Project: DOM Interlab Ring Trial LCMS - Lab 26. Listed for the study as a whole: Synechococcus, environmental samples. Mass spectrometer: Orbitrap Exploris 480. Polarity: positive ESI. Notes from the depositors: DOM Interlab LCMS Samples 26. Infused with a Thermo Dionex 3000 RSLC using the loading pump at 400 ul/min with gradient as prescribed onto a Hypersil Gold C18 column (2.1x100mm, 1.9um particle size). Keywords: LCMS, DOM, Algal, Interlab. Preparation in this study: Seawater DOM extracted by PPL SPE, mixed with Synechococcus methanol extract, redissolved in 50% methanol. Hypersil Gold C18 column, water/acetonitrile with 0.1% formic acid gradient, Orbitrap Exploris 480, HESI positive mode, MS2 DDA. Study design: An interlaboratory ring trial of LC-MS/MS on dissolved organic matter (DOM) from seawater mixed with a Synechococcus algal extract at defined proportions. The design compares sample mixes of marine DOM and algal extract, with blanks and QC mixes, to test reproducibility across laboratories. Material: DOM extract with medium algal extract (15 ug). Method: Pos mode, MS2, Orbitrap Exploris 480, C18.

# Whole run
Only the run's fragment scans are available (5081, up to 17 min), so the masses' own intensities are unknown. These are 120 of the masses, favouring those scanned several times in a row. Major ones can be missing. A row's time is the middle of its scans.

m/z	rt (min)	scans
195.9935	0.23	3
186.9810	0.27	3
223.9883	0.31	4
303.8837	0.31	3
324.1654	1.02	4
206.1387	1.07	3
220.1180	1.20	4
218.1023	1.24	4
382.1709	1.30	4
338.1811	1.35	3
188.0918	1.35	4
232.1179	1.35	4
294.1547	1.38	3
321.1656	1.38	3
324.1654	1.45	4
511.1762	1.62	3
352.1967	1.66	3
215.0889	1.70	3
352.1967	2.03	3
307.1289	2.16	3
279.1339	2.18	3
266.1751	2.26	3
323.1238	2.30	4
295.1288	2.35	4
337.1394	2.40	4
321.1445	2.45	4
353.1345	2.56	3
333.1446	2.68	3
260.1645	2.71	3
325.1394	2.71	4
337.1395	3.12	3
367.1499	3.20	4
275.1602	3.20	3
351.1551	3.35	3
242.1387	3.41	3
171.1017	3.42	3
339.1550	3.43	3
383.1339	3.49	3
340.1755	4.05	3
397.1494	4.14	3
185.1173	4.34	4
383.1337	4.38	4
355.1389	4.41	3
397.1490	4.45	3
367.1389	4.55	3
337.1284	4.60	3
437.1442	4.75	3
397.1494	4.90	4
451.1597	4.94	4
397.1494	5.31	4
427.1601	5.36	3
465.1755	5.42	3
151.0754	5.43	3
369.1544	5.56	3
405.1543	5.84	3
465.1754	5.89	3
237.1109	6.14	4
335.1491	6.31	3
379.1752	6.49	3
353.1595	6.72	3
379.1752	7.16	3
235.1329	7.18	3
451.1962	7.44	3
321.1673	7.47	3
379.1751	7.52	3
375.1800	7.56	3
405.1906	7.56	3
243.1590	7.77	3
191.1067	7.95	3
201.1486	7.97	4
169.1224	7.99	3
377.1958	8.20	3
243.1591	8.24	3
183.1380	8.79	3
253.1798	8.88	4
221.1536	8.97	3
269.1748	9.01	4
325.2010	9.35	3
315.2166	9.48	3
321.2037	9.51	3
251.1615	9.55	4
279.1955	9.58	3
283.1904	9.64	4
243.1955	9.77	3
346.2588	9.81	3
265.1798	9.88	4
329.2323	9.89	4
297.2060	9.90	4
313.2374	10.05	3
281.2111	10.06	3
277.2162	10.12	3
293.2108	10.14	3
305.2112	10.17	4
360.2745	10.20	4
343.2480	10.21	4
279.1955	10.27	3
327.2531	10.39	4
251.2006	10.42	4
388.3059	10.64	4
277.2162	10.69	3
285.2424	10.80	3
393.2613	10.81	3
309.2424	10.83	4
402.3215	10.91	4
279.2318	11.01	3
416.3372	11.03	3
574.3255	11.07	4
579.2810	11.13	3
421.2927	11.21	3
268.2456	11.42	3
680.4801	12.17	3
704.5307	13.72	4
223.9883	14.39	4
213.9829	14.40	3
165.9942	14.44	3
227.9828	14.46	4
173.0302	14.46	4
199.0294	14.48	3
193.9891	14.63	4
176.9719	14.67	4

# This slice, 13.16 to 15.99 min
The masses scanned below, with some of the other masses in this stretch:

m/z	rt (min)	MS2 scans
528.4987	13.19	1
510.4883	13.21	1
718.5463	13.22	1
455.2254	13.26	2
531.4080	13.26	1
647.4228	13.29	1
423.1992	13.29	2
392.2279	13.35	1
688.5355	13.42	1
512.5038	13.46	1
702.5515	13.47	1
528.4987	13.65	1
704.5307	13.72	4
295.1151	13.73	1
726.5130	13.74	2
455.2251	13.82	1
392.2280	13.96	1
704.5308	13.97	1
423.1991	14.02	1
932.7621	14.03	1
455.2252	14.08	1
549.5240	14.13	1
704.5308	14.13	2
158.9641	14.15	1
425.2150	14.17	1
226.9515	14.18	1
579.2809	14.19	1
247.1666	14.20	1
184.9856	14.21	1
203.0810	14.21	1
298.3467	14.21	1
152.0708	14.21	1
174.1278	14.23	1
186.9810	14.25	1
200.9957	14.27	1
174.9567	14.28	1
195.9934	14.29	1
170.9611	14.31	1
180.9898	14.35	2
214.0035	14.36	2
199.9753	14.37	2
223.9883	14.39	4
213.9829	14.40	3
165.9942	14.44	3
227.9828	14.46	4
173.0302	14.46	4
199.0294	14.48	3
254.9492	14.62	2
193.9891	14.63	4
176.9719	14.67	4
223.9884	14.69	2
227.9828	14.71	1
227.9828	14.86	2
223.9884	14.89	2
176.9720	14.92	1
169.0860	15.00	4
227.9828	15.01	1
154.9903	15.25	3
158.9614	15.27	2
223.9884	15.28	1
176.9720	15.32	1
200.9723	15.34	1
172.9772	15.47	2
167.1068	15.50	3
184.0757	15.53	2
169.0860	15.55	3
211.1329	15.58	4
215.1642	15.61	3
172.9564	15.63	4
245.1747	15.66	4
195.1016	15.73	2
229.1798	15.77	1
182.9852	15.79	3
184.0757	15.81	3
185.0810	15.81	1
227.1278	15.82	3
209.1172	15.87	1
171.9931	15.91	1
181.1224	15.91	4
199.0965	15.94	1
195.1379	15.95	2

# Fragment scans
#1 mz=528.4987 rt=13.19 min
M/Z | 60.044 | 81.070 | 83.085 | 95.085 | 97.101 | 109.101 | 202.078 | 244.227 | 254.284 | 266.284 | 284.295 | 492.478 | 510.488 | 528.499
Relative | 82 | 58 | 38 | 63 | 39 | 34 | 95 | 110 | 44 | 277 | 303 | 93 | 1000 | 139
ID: Composition C32H66NO4+; not identified further. Likely class: Sphingolipids.
Peak assignments: 60.044 = C2H6NO+ | 81.070 = C6H9+ | 95.085 = C7H11+ | 244.227 = C14H30NO2+ | 254.284 = C17H36N+ | 266.284 = C18H36N+ | 284.295 = C18H38NO+ | 492.478 = C32H62NO2+ (loss of 2 H2O) | 510.488 = C32H64NO3+ (loss of H2O) | 528.499 = precursor

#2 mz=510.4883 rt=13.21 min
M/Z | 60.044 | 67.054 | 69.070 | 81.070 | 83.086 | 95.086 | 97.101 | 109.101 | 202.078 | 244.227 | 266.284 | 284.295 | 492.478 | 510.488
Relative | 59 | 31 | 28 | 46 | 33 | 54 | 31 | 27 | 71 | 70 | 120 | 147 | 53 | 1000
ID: Composition C32H64NO3+; not identified further. Likely class: Sphingolipids.
Peak assignments: 60.044 = C2H6NO+ | 67.054 = C5H7+ | 69.070 = C5H9+ | 81.070 = C6H9+ | 83.086 = C6H11+ | 95.086 = C7H11+ | 97.101 = C7H13+ | 109.101 = C8H13+ | 244.227 = C14H30NO2+ | 266.284 = C18H36N+ | 284.295 = C18H38NO+ | 492.478 = C32H62NO2+ (loss of H2O) | 510.488 = precursor

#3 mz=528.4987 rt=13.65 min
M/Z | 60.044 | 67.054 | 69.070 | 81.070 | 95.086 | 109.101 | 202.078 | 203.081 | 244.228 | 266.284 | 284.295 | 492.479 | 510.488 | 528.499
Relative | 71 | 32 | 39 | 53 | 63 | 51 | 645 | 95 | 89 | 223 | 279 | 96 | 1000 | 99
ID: Composition C32H66NO4+; not identified further. Likely class: Sphingolipids.
Peak assignments: 60.044 = C2H6NO+ | 81.070 = C6H9+ | 95.086 = C7H11+ | 109.101 = C8H13+ | 244.228 = C14H30NO2+ | 266.284 = C18H36N+ | 284.295 = C18H38NO+ | 492.479 = C32H62NO2+ (loss of 2 H2O) | 510.488 = C32H64NO3+ (loss of H2O) | 528.499 = precursor

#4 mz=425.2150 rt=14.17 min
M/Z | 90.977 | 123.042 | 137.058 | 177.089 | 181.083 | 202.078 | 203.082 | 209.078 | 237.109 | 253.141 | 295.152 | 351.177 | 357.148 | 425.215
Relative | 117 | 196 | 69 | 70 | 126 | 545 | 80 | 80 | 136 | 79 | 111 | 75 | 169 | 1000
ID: Likely formula C20H34O8 ([M+Na]+, ion C20H34NaO8+).
Peak assignments: 123.042 = C5H8NaO2+ | 137.058 = C6H10NaO2+ | 177.089 = C9H14NaO2+ | 181.083 = C8H14NaO3+ | 209.078 = C9H14NaO4+ | 237.109 = C11H18NaO4+ | 253.141 = C12H22NaO4+ | 295.152 = C14H24NaO5+ | 351.177 = C17H28NaO6+ (loss of C3H6O2) | 425.215 = precursor

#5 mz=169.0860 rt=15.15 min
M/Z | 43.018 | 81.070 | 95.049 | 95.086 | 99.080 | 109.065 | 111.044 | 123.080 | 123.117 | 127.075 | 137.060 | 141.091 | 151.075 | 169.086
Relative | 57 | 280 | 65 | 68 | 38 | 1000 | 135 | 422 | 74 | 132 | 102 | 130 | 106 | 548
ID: Level 3: related to the [M+H-H2O]+ ion of Vanylglycol, COc1cc(C(O)CO)ccc1O, with +H2 (+2.0157 Da). Ion formula C9H13O3+. The link is tentative.
Peak assignments: 81.070 = C6H9+ (loss of C3H4O3) | 95.049 = C6H7O+ (loss of C3H6O2) | 95.086 = C7H11+ (loss of C2H2O3) | 99.080 = C6H11O+ (loss of C3H2O2) | 109.065 = C7H9O+ (loss of C2H4O2) | 111.044 = C6H7O2+ (loss of C3H6O) | 123.080 = C8H11O+ (loss of CH2O2) | 127.075 = C7H11O2+ (loss of C2H2O) | 137.060 = C8H9O2+ (loss of CH4O) | 141.091 = C8H13O2+ (loss of CO) | 151.075 = C9H11O2+ (loss of H2O) | 169.086 = precursor

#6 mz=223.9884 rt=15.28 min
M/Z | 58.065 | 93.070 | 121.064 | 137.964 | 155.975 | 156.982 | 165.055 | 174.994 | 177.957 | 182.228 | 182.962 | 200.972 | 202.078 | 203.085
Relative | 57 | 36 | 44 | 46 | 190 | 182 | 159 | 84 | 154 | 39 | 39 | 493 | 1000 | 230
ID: Reads as metal adduct ion.

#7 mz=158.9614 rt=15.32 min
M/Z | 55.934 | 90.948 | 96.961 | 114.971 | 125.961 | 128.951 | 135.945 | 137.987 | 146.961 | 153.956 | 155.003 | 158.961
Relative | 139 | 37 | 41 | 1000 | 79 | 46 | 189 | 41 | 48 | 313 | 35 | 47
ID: Reads as salt cluster ion.

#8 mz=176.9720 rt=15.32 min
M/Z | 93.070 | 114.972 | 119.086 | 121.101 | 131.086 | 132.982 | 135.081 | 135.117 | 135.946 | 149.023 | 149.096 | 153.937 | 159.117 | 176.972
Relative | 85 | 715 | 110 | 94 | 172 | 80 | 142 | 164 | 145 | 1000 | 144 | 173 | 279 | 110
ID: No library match. No confident formula.

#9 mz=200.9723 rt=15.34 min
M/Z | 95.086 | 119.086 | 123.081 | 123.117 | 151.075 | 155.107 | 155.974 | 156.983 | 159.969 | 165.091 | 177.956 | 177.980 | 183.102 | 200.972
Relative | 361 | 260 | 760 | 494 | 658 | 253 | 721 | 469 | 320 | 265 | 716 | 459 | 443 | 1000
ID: Reads as inorganic or metal-containing ion. This scan alone may not settle the call.

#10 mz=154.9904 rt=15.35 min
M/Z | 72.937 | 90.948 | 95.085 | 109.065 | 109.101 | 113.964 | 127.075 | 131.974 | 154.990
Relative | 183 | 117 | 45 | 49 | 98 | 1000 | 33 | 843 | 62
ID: Reads as inorganic or metal-containing ion.

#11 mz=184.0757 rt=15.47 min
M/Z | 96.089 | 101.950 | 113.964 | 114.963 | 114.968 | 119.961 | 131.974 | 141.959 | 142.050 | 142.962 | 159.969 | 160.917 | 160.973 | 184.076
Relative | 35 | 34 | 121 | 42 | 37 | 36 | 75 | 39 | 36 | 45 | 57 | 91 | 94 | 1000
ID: Reads as inorganic or metal-containing ion.

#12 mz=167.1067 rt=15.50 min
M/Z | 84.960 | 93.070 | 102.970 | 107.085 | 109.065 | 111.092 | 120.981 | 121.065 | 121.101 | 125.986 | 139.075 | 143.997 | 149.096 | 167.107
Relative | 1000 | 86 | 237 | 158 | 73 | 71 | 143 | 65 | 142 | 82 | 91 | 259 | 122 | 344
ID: Ion formula probably C10H15O2+. Much of the strong signal is not assigned to this ion.

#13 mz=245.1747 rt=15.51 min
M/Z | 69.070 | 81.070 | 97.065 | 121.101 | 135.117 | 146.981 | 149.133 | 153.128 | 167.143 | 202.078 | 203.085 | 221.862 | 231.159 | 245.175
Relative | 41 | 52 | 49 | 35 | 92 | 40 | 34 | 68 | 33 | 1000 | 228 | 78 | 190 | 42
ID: Ion formula probably C13H25O4+. The call may need more than this one scan. Much of the strong signal is not assigned to this ion.

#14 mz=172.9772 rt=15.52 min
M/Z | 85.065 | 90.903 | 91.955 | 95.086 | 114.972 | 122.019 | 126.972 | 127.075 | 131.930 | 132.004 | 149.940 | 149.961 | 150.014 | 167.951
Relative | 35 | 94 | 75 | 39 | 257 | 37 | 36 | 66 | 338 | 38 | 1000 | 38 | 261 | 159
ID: Reads as inorganic or metal-containing ion.

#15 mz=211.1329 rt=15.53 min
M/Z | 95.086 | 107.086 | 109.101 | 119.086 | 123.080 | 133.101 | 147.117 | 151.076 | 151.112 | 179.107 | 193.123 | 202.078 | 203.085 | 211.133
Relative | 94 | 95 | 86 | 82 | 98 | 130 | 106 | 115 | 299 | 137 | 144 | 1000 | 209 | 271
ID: Likely formula C12H18O3 ([M+H]+, ion C12H19O3+).

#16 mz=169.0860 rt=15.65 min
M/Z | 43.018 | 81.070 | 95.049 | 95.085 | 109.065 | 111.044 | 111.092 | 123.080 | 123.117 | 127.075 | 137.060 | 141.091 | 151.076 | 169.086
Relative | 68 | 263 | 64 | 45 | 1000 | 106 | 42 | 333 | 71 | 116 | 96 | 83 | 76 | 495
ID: Level 3: related to the [M+H-H2O]+ ion of Vanylglycol, COc1cc(C(O)CO)ccc1O, with +H2 (+2.0157 Da). That gives C9H13O3+. Treat the relationship as a lead only.
Peak assignments: 81.070 = C6H9+ (loss of C3H4O3) | 95.049 = C6H7O+ (loss of C3H6O2) | 109.065 = C7H9O+ (loss of C2H4O2) | 111.044 = C6H7O2+ (loss of C3H6O) | 123.080 = C8H11O+ (loss of CH2O2) | 127.075 = C7H11O2+ (loss of C2H2O) | 137.060 = C8H9O2+ (loss of CH4O) | 151.076 = C9H11O2+ (loss of H2O) | 169.086 = precursor

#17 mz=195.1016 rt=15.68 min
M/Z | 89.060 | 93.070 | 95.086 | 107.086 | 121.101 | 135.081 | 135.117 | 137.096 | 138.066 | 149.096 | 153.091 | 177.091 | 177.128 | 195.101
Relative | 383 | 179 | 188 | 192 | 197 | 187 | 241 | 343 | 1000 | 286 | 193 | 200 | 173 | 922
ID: Likely formula C11H14O3 ([M+H]+, ion C11H15O3+).
Peak assignments: 93.070 = C7H9+ | 95.086 = C7H11+ | 107.086 = C8H11+ (loss of C3H4O3) | 121.101 = C9H13+ (loss of C2H2O3) | 135.081 = C9H11O+ (loss of C2H4O2) | 137.096 = C9H13O+ (loss of C2H2O2) | 149.096 = C10H13O+ (loss of CH2O2) | 153.091 = C9H13O2+ (loss of C2H2O) | 177.091 = C11H13O2+ (loss of H2O) | 195.101 = precursor

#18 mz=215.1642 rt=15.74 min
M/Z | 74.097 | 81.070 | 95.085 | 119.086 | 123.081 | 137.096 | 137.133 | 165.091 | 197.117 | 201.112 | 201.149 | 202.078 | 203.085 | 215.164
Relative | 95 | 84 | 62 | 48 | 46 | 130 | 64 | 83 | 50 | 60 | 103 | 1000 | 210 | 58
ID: Likely formula C12H22O3 ([M+H]+, ion C12H23O3+). Much of the strong signal is not assigned to this ion.

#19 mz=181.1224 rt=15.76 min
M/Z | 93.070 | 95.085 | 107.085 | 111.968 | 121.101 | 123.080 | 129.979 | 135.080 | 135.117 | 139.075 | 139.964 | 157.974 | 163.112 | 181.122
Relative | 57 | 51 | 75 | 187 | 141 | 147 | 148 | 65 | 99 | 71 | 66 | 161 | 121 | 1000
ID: Likely formula C11H16O2 ([M+H]+, ion C11H17O2+).
Possible structures for C11H16O2 [M+H]+ (probability): Dihydroactinidiolide, CC1(C)CCCC2(C)OC(=O)C=C12, p=23% | something else, p=77%
Peak assignments: 93.070 = C7H9+ (loss of C4H8O2) | 95.085 = C7H11+ (loss of C4H6O2) | 107.085 = C8H11+ (loss of C3H6O2) | 121.101 = C9H13+ (loss of C2H4O2) | 123.080 = C8H11O+ (loss of C3H6O) | 135.080 = C9H11O+ (loss of C2H6O) | 135.117 = C10H15+ (loss of CH2O2) | 139.075 = C8H11O2+ (loss of C3H6) | 163.112 = C11H15O+ (loss of H2O) | 181.122 = precursor

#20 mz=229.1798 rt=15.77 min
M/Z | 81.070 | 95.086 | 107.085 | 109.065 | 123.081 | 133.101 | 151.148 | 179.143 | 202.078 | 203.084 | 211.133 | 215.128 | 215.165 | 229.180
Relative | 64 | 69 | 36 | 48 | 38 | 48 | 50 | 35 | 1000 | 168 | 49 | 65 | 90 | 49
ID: Ion formula probably C13H25O3+. Much of the strong signal is not assigned to this ion.

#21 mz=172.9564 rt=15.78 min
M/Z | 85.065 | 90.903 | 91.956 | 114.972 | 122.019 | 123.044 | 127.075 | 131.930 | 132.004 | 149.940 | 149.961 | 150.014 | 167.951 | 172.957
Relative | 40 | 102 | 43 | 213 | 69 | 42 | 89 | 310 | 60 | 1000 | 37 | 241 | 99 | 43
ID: Reads as inorganic or metal-containing ion.

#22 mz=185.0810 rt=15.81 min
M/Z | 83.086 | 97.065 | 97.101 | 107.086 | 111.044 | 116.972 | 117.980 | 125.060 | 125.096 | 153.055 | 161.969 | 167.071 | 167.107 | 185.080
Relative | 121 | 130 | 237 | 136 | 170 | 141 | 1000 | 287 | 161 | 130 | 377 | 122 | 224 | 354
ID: Ion formula probably C9H13O4+.

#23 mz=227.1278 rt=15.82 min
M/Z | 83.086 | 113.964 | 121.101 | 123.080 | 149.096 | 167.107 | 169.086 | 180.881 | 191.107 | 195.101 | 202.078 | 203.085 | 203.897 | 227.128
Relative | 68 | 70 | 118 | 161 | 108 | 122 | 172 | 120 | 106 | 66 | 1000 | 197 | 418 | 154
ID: Likely formula C12H18O4 ([M+H]+, ion C12H19O4+). Much of the strong signal is not assigned to this ion.

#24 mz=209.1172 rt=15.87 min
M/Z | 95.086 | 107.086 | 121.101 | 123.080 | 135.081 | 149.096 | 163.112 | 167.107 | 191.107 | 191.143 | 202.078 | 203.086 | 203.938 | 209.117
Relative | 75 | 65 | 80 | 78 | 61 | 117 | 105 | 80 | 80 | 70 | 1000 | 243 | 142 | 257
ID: Composition C12H17O3+; not identified further. Much of the strong signal is not assigned to this ion.

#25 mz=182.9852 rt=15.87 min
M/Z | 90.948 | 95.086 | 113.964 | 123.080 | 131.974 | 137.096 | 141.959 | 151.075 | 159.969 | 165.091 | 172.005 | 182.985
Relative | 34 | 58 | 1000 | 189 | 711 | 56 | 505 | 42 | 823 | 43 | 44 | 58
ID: Reads as inorganic or metal-containing ion. This scan alone may not settle the call.

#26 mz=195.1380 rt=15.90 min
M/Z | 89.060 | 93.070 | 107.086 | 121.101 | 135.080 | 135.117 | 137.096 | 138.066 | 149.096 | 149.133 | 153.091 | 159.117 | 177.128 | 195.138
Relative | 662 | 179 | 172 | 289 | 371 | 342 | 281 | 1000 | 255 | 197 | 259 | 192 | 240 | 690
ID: Likely formula C12H18O2 ([M+H]+, ion C12H19O2+).
Peak assignments: 93.070 = C7H9+ | 107.086 = C8H11+ (loss of C4H8O2) | 121.101 = C9H13+ (loss of C3H6O2) | 135.080 = C9H11O+ (loss of C3H8O) | 135.117 = C10H15+ (loss of C2H4O2) | 137.096 = C9H13O+ (loss of C3H6O) | 149.096 = C10H13O+ (loss of C2H6O) | 149.133 = C11H17+ (loss of CH2O2) | 153.091 = C9H13O2+ (loss of C3H6) | 159.117 = C12H15+ (loss of 2 H2O) | 177.128 = C12H17O+ (loss of H2O) | 195.138 = precursor

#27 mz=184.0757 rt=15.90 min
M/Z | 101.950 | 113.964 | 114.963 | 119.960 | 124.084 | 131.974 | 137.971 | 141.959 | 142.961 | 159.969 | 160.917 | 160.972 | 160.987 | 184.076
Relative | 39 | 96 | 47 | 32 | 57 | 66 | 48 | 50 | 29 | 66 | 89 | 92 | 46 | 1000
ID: Reads as inorganic or metal-containing ion.

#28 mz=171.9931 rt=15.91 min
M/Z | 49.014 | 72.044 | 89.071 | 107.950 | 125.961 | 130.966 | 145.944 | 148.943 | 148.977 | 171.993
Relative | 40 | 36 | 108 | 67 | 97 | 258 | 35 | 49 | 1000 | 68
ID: Reads as inorganic or metal-containing ion.

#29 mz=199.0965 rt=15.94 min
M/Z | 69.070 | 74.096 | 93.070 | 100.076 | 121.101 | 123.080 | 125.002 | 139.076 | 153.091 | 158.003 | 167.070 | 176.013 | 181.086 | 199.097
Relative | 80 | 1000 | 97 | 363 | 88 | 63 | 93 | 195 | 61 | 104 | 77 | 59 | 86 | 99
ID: Likely formula C10H14O4 ([M+H]+, ion C10H15O4+). Much of the strong signal is not assigned to this ion.

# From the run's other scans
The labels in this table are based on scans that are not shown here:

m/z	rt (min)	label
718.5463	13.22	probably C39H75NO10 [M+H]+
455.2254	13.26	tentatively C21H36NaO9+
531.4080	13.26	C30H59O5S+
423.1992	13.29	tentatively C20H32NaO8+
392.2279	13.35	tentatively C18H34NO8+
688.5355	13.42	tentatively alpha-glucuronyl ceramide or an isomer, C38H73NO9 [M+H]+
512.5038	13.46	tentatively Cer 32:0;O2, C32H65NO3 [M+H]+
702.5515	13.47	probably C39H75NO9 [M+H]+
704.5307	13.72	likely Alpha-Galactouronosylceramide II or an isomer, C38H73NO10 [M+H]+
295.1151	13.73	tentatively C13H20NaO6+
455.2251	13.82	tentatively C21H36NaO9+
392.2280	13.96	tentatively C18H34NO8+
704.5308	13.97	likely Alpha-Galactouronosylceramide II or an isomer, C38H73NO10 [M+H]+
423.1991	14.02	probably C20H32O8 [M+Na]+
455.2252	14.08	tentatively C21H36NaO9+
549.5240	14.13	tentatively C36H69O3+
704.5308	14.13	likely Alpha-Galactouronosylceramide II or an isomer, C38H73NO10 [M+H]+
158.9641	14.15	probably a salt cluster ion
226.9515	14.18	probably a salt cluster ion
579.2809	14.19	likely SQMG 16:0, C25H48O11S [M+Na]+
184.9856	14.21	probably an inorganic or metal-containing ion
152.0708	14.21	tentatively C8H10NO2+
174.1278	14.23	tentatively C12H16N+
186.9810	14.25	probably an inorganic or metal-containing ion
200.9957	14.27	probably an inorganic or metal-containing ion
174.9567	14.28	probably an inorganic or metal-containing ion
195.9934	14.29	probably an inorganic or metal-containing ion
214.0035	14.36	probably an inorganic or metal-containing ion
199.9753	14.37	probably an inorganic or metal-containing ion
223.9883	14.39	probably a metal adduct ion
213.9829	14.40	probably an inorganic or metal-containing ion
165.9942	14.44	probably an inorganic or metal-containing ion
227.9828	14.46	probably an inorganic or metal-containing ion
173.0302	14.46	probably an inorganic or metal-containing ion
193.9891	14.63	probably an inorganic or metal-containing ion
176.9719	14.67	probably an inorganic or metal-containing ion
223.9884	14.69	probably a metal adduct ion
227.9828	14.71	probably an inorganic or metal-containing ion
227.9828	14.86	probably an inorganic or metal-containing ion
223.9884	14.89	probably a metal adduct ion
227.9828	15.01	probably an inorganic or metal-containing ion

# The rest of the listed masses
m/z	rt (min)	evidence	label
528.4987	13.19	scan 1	C32H66NO4+
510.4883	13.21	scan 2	C32H64NO3+
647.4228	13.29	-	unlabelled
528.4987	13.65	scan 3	C32H66NO4+
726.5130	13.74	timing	probably [M+Na]+ of the molecule that gives 704.5307 (likely Alpha-Galactouronosylceramide II or an isomer)
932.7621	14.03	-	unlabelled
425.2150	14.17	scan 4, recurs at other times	probably C20H34O8 [M+Na]+ (perhaps background, or a peak's tail)
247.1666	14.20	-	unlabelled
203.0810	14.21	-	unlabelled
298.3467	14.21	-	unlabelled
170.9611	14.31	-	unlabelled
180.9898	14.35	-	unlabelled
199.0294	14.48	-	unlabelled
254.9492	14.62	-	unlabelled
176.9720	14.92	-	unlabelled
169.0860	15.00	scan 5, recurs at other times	C9H13O3+ (perhaps background, or a peak's tail)
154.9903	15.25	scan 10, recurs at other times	probably an inorganic or metal-containing ion (perhaps background, or a peak's tail)
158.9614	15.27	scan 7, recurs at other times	probably a salt cluster ion (perhaps background, or a peak's tail)
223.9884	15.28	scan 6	probably a metal adduct ion
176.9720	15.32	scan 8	unlabelled
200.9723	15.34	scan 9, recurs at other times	probably an inorganic or metal-containing ion (perhaps background, or a peak's tail)
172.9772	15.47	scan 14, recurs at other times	probably an inorganic or metal-containing ion (perhaps background, or a peak's tail)
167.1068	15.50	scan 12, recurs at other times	tentatively C10H15O2+ (the spectrum may be mixed) (perhaps background, or a peak's tail)
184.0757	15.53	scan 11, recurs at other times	probably an inorganic or metal-containing ion (perhaps background, or a peak's tail)
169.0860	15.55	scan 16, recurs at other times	C9H13O3+ (perhaps background, or a peak's tail)
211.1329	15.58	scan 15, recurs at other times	probably C12H18O3 [M+H]+ (perhaps background, or a peak's tail)
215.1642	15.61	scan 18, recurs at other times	probably C12H22O3 [M+H]+ (the spectrum may be mixed) (perhaps background, or a peak's tail)
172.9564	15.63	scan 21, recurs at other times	probably an inorganic or metal-containing ion (perhaps background, or a peak's tail)
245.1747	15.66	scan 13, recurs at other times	tentatively C13H25O4+ (the spectrum may be mixed) (perhaps background, or a peak's tail)
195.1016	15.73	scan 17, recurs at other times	probably C11H14O3 [M+H]+ (perhaps background, or a peak's tail)
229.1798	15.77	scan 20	tentatively C13H25O3+ (the spectrum may be mixed)
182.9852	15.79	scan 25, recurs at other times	probably an inorganic or metal-containing ion (perhaps background, or a peak's tail)
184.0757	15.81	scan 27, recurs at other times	probably an inorganic or metal-containing ion (perhaps background, or a peak's tail)
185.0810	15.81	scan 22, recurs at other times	tentatively C9H13O4+ (perhaps background, or a peak's tail)
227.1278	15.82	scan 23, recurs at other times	probably C12H18O4 [M+H]+ (the spectrum may be mixed) (perhaps background, or a peak's tail)
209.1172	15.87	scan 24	probably C12H17O3+ (the spectrum may be mixed)
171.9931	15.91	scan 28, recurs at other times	probably an inorganic or metal-containing ion (perhaps background, or a peak's tail)
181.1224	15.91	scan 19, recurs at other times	probably C11H16O2 [M+H]+ (perhaps background, or a peak's tail)
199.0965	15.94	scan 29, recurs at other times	probably C10H14O4 [M+H]+ (the spectrum may be mixed) (perhaps background, or a peak's tail)
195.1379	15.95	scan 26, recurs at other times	probably C12H18O2 [M+H]+ (perhaps background, or a peak's tail)

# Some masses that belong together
- At 13.72 min, 2 masses probably come from one molecule, likely Alpha-Galactouronosylceramide II or an isomer (C38H73NO10): 704.5307 [M+H]+ and 726.5130 [M+Na]+.